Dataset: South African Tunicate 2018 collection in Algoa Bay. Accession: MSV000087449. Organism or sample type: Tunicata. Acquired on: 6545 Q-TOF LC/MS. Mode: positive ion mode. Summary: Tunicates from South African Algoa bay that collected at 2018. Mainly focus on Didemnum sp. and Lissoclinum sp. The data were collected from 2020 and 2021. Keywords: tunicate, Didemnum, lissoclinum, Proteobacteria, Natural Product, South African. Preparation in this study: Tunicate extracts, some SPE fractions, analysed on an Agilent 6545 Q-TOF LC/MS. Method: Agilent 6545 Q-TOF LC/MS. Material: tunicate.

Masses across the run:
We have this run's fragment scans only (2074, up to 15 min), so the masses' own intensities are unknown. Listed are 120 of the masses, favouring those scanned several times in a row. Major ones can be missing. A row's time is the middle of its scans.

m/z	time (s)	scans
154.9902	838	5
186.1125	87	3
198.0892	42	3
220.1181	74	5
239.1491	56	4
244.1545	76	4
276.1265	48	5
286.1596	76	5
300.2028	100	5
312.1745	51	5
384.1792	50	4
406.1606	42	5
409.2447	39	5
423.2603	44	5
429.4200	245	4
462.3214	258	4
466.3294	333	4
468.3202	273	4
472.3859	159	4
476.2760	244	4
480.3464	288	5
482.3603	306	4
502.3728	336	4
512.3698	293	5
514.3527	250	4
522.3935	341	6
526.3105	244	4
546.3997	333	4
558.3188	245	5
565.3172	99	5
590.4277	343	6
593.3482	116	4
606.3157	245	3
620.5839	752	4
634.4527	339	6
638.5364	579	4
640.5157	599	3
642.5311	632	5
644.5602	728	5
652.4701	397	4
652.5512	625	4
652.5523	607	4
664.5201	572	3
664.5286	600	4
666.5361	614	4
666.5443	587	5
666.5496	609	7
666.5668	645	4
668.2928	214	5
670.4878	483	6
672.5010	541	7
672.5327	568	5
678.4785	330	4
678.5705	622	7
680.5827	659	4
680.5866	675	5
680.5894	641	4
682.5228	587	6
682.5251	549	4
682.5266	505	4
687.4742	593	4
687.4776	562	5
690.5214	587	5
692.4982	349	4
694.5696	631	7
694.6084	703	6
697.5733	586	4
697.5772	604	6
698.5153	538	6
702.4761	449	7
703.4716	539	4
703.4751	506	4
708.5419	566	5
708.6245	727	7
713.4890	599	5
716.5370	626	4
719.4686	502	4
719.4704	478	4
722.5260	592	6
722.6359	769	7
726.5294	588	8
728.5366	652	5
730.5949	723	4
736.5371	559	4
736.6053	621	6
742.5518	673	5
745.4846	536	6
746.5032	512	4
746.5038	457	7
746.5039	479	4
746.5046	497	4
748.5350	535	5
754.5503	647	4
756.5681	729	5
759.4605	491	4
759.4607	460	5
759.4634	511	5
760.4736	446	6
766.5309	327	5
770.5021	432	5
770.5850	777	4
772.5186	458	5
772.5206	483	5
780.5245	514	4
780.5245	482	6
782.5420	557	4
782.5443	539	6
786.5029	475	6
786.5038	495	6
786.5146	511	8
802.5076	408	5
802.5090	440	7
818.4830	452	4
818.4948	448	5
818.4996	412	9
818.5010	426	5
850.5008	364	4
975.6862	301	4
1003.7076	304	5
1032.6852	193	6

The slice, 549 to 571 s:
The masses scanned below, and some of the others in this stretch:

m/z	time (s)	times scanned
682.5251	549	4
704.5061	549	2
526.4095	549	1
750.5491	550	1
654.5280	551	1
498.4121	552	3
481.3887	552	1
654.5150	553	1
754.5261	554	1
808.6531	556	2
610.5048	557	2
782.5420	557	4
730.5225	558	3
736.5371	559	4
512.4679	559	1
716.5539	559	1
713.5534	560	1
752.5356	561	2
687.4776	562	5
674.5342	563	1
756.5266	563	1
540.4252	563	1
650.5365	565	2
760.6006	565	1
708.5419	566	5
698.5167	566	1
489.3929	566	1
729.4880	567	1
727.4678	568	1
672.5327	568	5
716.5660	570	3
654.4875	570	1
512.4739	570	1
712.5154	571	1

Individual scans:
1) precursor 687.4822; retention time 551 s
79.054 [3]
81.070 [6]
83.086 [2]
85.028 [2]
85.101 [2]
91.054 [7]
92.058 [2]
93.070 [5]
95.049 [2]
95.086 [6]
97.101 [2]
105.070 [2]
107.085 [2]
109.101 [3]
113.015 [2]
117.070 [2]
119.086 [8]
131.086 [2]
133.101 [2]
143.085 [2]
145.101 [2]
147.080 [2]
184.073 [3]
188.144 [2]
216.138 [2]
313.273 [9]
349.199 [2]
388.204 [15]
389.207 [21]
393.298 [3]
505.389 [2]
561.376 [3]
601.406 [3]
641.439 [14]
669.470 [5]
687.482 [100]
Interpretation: Neutral losses: H2O to 669.470, C2H6O to 641.439. Small ions: 145.101 C11H13+, 143.085 C11H11+, 133.101 C10H13+, 131.086 C10H11+, 119.086 C9H11+, 117.070 C9H9+, 109.101 C8H13+, 107.085 C8H11+, 105.070 C8H9+, 97.101 C7H13+, 95.086 C7H11+, 93.070 C7H9+, 91.054 C7H7+, 85.101 C6H13+, 85.028 C4H5O2+, 83.086 C6H11+, 81.070 C6H9+, 79.054 C6H7+.

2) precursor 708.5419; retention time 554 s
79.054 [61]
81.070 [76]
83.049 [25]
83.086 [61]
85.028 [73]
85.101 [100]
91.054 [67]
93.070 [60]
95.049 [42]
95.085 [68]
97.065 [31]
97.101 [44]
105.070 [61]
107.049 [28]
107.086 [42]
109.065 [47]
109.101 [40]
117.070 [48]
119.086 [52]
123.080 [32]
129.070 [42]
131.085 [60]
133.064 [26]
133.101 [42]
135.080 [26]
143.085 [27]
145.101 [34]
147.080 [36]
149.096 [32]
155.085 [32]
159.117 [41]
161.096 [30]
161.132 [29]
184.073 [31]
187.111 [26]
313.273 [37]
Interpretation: Tentative formulas, best first: C41H74NO8+ 0.53. Top candidate: [M+H]+ of C41H73NO8. Assuming C41H74NO8+: assigned product ions: 313.273 C19H37O3+, 187.111 C13H15O+, 161.132 C12H17+, 161.096 C11H13O+, 159.117 C12H15+, 155.085 C12H11+, 149.096 C10H13O+, 147.080 C10H11O+, 145.101 C11H13+, 143.085 C11H11+, 135.080 C9H11O+, 133.101 C10H13+, 133.064 C9H9O+, 131.085 C10H11+, 129.070 C10H9+, 123.080 C8H11O+, 119.086 C9H11+, 117.070 C9H9+, 109.101 C8H13+, 109.065 C7H9O+, 107.086 C8H11+, 107.049 C7H7O+, 105.070 C8H9+, 97.101 C7H13+, 97.065 C6H9O+, 95.085 C7H11+, 95.049 C6H7O+, 93.070 C7H9+, 91.054 C7H7+, 85.101 C6H13+, 85.028 C4H5O2+, 83.086 C6H11+, 83.049 C5H7O+, 81.070 C6H9+, 79.054 C6H7+.

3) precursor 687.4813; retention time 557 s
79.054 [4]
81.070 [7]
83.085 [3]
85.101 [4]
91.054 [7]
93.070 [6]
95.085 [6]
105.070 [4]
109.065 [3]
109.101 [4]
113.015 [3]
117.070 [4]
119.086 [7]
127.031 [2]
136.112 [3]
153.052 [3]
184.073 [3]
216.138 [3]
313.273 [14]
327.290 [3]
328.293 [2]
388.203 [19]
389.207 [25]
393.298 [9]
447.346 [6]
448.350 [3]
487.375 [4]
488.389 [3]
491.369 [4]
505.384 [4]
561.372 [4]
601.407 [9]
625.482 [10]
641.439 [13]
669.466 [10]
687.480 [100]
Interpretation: Neutral losses: C2H6O to 641.439. Small ions: 136.112 C9H14N+, 119.086 C9H11+, 117.070 C9H9+, 109.101 C8H13+, 105.070 C8H9+, 95.085 C7H11+, 93.070 C7H9+, 91.054 C7H7+, 85.101 C6H13+, 83.085 C6H11+, 81.070 C6H9+, 79.054 C6H7+.

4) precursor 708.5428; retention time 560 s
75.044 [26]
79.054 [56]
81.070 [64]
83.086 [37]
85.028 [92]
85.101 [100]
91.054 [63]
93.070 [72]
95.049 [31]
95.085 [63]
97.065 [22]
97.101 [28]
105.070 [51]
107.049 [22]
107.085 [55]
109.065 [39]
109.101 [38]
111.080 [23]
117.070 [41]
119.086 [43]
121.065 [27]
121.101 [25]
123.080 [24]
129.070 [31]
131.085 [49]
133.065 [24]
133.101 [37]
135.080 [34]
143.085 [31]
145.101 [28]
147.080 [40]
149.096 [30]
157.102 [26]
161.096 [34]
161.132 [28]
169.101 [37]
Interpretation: C41H74NO8+; most likely C41H75NO9 as [M+H-H2O]+. No structure assigned. This scan alone may not settle the call.
Peak assignments: 75.044 = C3H7O2+; 79.054 = C6H7+; 81.070 = C6H9+; 83.086 = C6H11+; 85.028 = C4H5O2+; 85.101 = C6H13+; 91.054 = C7H7+; 93.070 = C7H9+; 95.049 = C6H7O+; 95.085 = C7H11+; 97.065 = C6H9O+; 97.101 = C7H13+; 105.070 = C8H9+; 107.049 = C7H7O+; 107.085 = C8H11+; 109.065 = C7H9O+; 109.101 = C8H13+; 111.080 = C7H11O+; 117.070 = C9H9+; 119.086 = C9H11+; 121.065 = C8H9O+; 121.101 = C9H13+; 123.080 = C8H11O+; 129.070 = C10H9+; 131.085 = C10H11+; 133.065 = C9H9O+; 133.101 = C10H13+; 135.080 = C9H11O+; 143.085 = C11H11+; 145.101 = C11H13+; 147.080 = C10H11O+; 149.096 = C10H13O+; 157.102 = C12H13+; 161.096 = C11H13O+; 161.132 = C12H17+; 169.101 = C13H13+

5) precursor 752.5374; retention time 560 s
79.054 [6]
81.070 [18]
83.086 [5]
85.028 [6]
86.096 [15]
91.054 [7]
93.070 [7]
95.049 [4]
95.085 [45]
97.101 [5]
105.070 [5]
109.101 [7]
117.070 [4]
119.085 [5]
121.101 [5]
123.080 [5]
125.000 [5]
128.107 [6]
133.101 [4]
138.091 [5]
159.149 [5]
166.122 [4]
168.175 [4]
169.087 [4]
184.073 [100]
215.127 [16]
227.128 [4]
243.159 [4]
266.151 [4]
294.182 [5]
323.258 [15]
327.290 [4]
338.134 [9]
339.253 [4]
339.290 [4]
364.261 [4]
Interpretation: Small ions: 109.101 C8H13+, 105.070 C8H9+, 95.085 C7H11+, 93.070 C7H9+, 91.054 C7H7+, 86.096 C5H12N+, 85.028 C4H5O2+, 83.086 C6H11+, 81.070 C6H9+, 79.054 C6H7+.

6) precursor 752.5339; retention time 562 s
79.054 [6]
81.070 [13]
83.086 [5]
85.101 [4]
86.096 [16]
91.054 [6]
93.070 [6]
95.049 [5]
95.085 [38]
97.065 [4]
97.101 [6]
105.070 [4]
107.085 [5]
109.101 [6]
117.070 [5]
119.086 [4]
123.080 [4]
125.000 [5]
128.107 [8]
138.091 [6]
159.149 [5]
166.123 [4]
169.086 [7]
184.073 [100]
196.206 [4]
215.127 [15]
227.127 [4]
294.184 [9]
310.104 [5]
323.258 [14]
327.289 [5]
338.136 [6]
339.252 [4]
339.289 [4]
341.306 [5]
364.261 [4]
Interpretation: Small ions: 109.101 C8H13+, 97.101 C7H13+, 95.085 C7H11+, 93.070 C7H9+, 91.054 C7H7+, 86.096 C5H12N+, 81.070 C6H9+, 79.054 C6H7+.

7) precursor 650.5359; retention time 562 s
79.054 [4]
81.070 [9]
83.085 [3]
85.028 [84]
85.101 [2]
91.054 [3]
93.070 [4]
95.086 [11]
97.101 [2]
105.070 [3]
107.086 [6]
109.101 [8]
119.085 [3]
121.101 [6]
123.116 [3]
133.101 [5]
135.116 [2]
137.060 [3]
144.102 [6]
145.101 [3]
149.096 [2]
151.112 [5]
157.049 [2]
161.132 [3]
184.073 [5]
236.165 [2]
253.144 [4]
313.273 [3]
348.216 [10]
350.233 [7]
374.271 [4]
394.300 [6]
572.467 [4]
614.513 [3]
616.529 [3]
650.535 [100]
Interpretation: Tentative formulas, best first: C39H72NO6+ 0.64. Assuming C39H72NO6+: assigned ions: 614.513 C39H68NO4+, 572.467 C36H62NO4+, 350.233 C20H32NO4+, 348.216 C20H30NO4+, 253.144 C14H21O4+, 151.112 C10H15O+, 133.101 C10H13+, 121.101 C9H13+, 109.101 C8H13+, 107.086 C8H11+, 95.086 C7H11+, 93.070 C7H9+, 85.028 C4H5O2+, 81.070 C6H9+, 79.054 C6H7+.

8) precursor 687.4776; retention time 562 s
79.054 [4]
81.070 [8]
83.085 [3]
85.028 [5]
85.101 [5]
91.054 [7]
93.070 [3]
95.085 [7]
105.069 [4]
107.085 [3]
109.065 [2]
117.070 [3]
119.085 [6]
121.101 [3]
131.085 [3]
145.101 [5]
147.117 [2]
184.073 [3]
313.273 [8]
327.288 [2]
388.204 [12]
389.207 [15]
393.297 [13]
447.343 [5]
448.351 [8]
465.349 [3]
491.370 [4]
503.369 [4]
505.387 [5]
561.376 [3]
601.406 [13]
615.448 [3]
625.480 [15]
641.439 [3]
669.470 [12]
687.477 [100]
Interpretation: Small ions: 147.117 C11H15+, 145.101 C11H13+, 131.085 C10H11+, 121.101 C9H13+, 119.085 C9H11+, 117.070 C9H9+, 107.085 C8H11+, 105.069 C8H9+, 95.085 C7H11+, 93.070 C7H9+, 91.054 C7H7+, 85.101 C6H13+, 85.028 C4H5O2+, 83.085 C6H11+, 81.070 C6H9+, 79.054 C6H7+.

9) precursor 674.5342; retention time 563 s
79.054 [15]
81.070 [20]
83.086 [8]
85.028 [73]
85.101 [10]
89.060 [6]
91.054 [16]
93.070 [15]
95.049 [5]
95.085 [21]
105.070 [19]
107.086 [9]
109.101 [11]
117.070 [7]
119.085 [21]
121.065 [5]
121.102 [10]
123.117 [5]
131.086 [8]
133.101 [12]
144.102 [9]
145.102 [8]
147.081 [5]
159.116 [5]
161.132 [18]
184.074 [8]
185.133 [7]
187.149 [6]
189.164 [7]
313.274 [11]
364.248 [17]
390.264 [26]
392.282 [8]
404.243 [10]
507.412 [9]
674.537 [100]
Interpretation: Ion formula probably C41H72NO6+.
Peak assignments: 79.054 = C6H7+; 81.070 = C6H9+; 83.086 = C6H11+; 85.028 = C4H5O2+; 85.101 = C6H13+; 91.054 = C7H7+; 93.070 = C7H9+; 95.049 = C6H7O+; 95.085 = C7H11+; 105.070 = C8H9+; 107.086 = C8H11+; 109.101 = C8H13+; 117.070 = C9H9+; 119.085 = C9H11+; 121.065 = C8H9O+; 121.102 = C9H13+; 123.117 = C9H15+; 131.086 = C10H11+; 133.101 = C10H13+; 144.102 = C7H14NO2+; 145.102 = C11H13+; 147.081 = C10H11O+; 159.116 = C12H15+; 161.132 = C12H17+; 185.133 = C14H17+; 189.164 = C14H21+; 313.274 = C19H37O3+; 364.248 = C21H34NO4+; 390.264 = C23H36NO4+; 392.282 = C23H38NO4+; 404.243 = C23H34NO5+; 674.537 = precursor

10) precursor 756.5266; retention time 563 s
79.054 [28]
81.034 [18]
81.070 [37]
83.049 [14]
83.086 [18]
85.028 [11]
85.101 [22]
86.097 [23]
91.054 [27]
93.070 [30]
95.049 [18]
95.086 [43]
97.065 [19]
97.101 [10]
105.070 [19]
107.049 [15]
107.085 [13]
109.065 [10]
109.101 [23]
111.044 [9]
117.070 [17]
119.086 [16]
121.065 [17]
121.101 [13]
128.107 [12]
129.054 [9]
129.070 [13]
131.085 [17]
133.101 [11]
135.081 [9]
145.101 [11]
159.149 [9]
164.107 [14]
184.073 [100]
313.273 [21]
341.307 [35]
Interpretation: Small ions: 145.101 C11H13+, 135.081 C9H11O+, 133.101 C10H13+, 131.085 C10H11+, 129.070 C10H9+, 121.101 C9H13+, 119.086 C9H11+, 117.070 C9H9+, 109.101 C8H13+, 109.065 C7H9O+, 107.085 C8H11+, 105.070 C8H9+, 97.101 C7H13+, 95.086 C7H11+, 93.070 C7H9+, 91.054 C7H7+, 86.097 C5H12N+, 85.101 C6H13+, 85.028 C4H5O2+, 83.086 C6H11+, 81.070 C6H9+, 79.054 C6H7+.

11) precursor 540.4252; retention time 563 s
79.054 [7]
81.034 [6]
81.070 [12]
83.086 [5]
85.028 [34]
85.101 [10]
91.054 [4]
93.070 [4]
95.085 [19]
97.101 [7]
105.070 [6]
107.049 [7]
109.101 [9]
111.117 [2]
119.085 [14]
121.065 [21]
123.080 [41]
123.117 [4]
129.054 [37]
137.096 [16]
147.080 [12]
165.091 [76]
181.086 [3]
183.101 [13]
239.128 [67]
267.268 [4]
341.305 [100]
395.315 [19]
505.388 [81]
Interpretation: Ion formula probably C31H58NO6+.
Peak assignments: 79.054 = C6H7+; 81.034 = C5H5O+; 81.070 = C6H9+; 83.086 = C6H11+; 85.028 = C4H5O2+; 85.101 = C6H13+; 93.070 = C7H9+; 95.085 = C7H11+; 97.101 = C7H13+; 105.070 = C8H9+; 107.049 = C7H7O+; 109.101 = C8H13+; 119.085 = C9H11+; 121.065 = C8H9O+; 123.080 = C8H11O+; 123.117 = C9H15+; 129.054 = C6H9O3+; 137.096 = C9H13O+; 147.080 = C10H11O+; 165.091 = C10H13O2+; 183.101 = C10H15O3+; 239.128 = C13H19O4+; 341.305 = C21H41O3+; 395.315 = C24H43O4+; 505.388 = C31H53O5+ (loss of H2O + NH3)

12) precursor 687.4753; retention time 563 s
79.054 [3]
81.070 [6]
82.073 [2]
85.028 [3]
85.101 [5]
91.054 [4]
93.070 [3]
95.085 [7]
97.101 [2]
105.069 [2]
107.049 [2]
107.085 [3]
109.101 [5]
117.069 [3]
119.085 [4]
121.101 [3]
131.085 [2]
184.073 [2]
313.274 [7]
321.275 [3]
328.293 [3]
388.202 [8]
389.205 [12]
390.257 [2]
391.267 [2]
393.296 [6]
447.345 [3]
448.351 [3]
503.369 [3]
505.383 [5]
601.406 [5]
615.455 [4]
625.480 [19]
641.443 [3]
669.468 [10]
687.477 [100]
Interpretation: Tentative formulas, best first: C36H67N2O10+ 0.10. Small ions: 131.085 C10H11+, 121.101 C9H13+, 119.085 C9H11+, 117.069 C9H9+, 109.101 C8H13+, 107.085 C8H11+, 105.069 C8H9+, 97.101 C7H13+, 95.085 C7H11+, 93.070 C7H9+, 91.054 C7H7+, 85.101 C6H13+, 85.028 C4H5O2+, 81.070 C6H9+, 79.054 C6H7+.

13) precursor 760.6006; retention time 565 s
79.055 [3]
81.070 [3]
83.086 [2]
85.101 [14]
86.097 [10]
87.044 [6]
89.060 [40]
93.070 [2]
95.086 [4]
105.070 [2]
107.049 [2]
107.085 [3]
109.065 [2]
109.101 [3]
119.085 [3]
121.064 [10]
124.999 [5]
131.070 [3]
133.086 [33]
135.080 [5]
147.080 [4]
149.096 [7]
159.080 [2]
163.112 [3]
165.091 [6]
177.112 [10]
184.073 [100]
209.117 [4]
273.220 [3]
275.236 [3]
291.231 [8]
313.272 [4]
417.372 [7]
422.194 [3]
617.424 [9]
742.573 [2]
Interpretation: Small ions: 149.096 C10H13O+, 89.060 C4H9O2+, 87.044 C4H7O2+, 86.097 C5H12N+, 85.101 C6H13+.

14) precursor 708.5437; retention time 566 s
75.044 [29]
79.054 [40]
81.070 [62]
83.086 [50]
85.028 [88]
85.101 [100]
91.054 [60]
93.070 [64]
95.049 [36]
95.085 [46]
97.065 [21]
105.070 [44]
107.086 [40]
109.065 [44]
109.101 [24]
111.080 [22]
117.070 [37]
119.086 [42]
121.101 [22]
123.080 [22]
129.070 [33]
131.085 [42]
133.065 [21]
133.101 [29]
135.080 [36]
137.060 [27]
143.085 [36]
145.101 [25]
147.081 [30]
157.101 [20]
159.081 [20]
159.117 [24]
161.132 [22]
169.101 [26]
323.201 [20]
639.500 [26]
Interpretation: Tentative formulas, best first: C41H74NO8+ 0.25. Small ions: 169.101 C13H13+, 161.132 C12H17+, 159.117 C12H15+, 157.101 C12H13+, 145.101 C11H13+, 143.085 C11H11+, 133.101 C10H13+, 131.085 C10H11+, 129.070 C10H9+, 121.101 C9H13+, 119.086 C9H11+, 117.070 C9H9+, 109.101 C8H13+, 107.086 C8H11+, 105.070 C8H9+, 95.085 C7H11+, 93.070 C7H9+, 91.054 C7H7+, 85.101 C6H13+, 85.028 C4H5O2+, 83.086 C6H11+, 81.070 C6H9+, 79.054 C6H7+, 75.044 C3H7O2+.

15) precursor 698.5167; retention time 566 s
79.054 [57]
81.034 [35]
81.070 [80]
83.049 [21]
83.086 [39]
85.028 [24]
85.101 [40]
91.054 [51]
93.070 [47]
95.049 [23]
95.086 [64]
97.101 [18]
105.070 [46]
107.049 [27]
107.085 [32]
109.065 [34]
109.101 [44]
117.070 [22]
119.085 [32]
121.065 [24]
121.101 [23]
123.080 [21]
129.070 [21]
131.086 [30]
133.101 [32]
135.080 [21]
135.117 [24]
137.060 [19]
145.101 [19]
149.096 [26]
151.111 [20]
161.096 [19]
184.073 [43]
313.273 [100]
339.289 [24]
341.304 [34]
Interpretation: Tentative formulas, best first: C39H72NO9+ 0.23. Small ions: 149.096 C10H13O+, 145.101 C11H13+, 135.117 C10H15+, 133.101 C10H13+, 131.086 C10H11+, 129.070 C10H9+, 121.101 C9H13+, 119.085 C9H11+, 117.070 C9H9+, 109.101 C8H13+, 107.085 C8H11+, 105.070 C8H9+, 97.101 C7H13+, 95.086 C7H11+, 93.070 C7H9+, 91.054 C7H7+, 85.101 C6H13+, 85.028 C4H5O2+, 83.086 C6H11+, 81.070 C6H9+, 81.034 C5H5O+, 79.054 C6H7+.

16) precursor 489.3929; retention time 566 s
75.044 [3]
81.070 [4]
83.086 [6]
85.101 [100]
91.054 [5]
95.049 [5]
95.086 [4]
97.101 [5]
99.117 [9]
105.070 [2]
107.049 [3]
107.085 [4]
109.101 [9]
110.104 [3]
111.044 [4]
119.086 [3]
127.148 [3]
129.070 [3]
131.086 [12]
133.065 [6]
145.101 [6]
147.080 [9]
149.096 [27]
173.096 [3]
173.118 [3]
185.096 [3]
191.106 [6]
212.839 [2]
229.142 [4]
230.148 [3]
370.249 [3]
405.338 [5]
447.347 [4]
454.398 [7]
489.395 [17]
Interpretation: Ion formula probably C31H53O4+.
Peak assignments: 83.086 = C6H11+; 85.101 = C6H13+; 91.054 = C7H7+; 95.049 = C6H7O+; 95.086 = C7H11+; 97.101 = C7H13+; 99.117 = C7H15+; 107.085 = C8H11+; 109.101 = C8H13+; 111.044 = C6H7O2+; 131.086 = C10H11+; 133.065 = C9H9O+; 145.101 = C11H13+; 147.080 = C10H11O+; 149.096 = C10H13O+; 191.106 = C12H15O2+; 405.338 = C26H45O3+ (loss of C5H8O); 489.395 = precursor

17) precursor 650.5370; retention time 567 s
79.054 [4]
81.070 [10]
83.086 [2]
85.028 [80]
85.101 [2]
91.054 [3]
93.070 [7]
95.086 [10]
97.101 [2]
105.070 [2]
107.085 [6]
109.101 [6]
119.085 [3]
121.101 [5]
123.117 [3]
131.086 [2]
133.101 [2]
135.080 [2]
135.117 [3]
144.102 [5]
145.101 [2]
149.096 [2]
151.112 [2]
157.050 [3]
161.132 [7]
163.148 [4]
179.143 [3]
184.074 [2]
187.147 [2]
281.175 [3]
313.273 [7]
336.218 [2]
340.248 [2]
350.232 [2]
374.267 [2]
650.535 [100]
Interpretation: Tentative formulas, best first: C39H72NO6+ 0.87. Assuming C39H72NO6+: assigned product ions: 313.273 C19H37O3+, 163.148 C12H19+, 161.132 C12H17+, 157.050 C7H9O4+, 144.102 C7H14NO2+, 121.101 C9H13+, 119.085 C9H11+, 109.101 C8H13+, 107.085 C8H11+, 95.086 C7H11+, 93.070 C7H9+, 85.028 C4H5O2+, 81.070 C6H9+, 79.054 C6H7+.

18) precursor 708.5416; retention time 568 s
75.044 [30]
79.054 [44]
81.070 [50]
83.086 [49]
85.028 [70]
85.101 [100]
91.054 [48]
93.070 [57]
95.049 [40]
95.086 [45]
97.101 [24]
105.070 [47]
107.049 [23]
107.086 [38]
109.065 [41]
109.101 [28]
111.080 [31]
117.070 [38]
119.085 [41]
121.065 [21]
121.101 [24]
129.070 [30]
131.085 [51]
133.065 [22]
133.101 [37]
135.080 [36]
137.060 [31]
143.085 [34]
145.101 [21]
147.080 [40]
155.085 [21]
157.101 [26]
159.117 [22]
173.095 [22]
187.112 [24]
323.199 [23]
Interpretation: Tentative formulas, best first: C41H74NO8+ 0.55. Top candidate: [M+H]+ of C41H73NO8. Assuming C41H74NO8+: peaks explained: 323.199 C22H27O2+, 187.112 C13H15O+, 173.095 C12H13O+, 159.117 C12H15+, 157.101 C12H13+, 155.085 C12H11+, 147.080 C10H11O+, 145.101 C11H13+, 143.085 C11H11+, 137.060 C8H9O2+, 135.080 C9H11O+, 133.101 C10H13+, 133.065 C9H9O+, 131.085 C10H11+, 129.070 C10H9+, 121.101 C9H13+, 121.065 C8H9O+, 119.085 C9H11+, 117.070 C9H9+, 111.080 C7H11O+, 109.101 C8H13+, 109.065 C7H9O+, 107.086 C8H11+, 107.049 C7H7O+, 105.070 C8H9+, 97.101 C7H13+, 95.086 C7H11+, 95.049 C6H7O+, 93.070 C7H9+, 91.054 C7H7+, 85.101 C6H13+, 85.028 C4H5O2+, 83.086 C6H11+, 81.070 C6H9+, 79.054 C6H7+, 75.044 C3H7O2+.

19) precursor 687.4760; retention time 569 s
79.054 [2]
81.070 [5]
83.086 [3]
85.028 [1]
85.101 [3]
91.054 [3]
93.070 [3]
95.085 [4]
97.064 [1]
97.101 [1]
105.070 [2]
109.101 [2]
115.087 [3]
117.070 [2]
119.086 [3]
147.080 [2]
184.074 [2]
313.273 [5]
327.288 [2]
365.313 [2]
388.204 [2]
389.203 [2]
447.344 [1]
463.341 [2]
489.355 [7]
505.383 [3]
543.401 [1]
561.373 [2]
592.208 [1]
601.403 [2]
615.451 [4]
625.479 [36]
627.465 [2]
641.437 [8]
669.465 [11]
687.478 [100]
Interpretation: Neutral losses: H2O to 669.465, C2H6O to 641.437. Small ions: 119.086 C9H11+, 115.087 C5H11N2O+, 109.101 C8H13+, 105.070 C8H9+, 95.085 C7H11+, 93.070 C7H9+, 91.054 C7H7+, 85.101 C6H13+, 83.086 C6H11+, 81.070 C6H9+, 79.054 C6H7+.

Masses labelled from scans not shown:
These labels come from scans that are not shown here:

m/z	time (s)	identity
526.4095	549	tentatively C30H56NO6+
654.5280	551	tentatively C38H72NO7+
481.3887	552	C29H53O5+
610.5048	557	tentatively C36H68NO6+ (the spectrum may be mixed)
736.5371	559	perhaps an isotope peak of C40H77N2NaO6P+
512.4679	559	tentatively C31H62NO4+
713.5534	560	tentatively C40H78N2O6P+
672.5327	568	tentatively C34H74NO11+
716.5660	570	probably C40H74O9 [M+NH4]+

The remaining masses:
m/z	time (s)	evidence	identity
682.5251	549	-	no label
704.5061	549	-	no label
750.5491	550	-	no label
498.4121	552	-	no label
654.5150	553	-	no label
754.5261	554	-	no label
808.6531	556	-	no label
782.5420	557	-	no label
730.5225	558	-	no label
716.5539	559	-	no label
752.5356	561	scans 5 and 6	no label
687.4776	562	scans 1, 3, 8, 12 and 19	no label
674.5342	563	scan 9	tentatively C41H72NO6+
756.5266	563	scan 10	no label
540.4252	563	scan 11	tentatively C31H58NO6+
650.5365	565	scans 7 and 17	no label
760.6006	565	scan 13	no label
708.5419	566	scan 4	probably C41H75NO9 [M+H-H2O]+
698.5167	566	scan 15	no label
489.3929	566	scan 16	tentatively C31H53O4+
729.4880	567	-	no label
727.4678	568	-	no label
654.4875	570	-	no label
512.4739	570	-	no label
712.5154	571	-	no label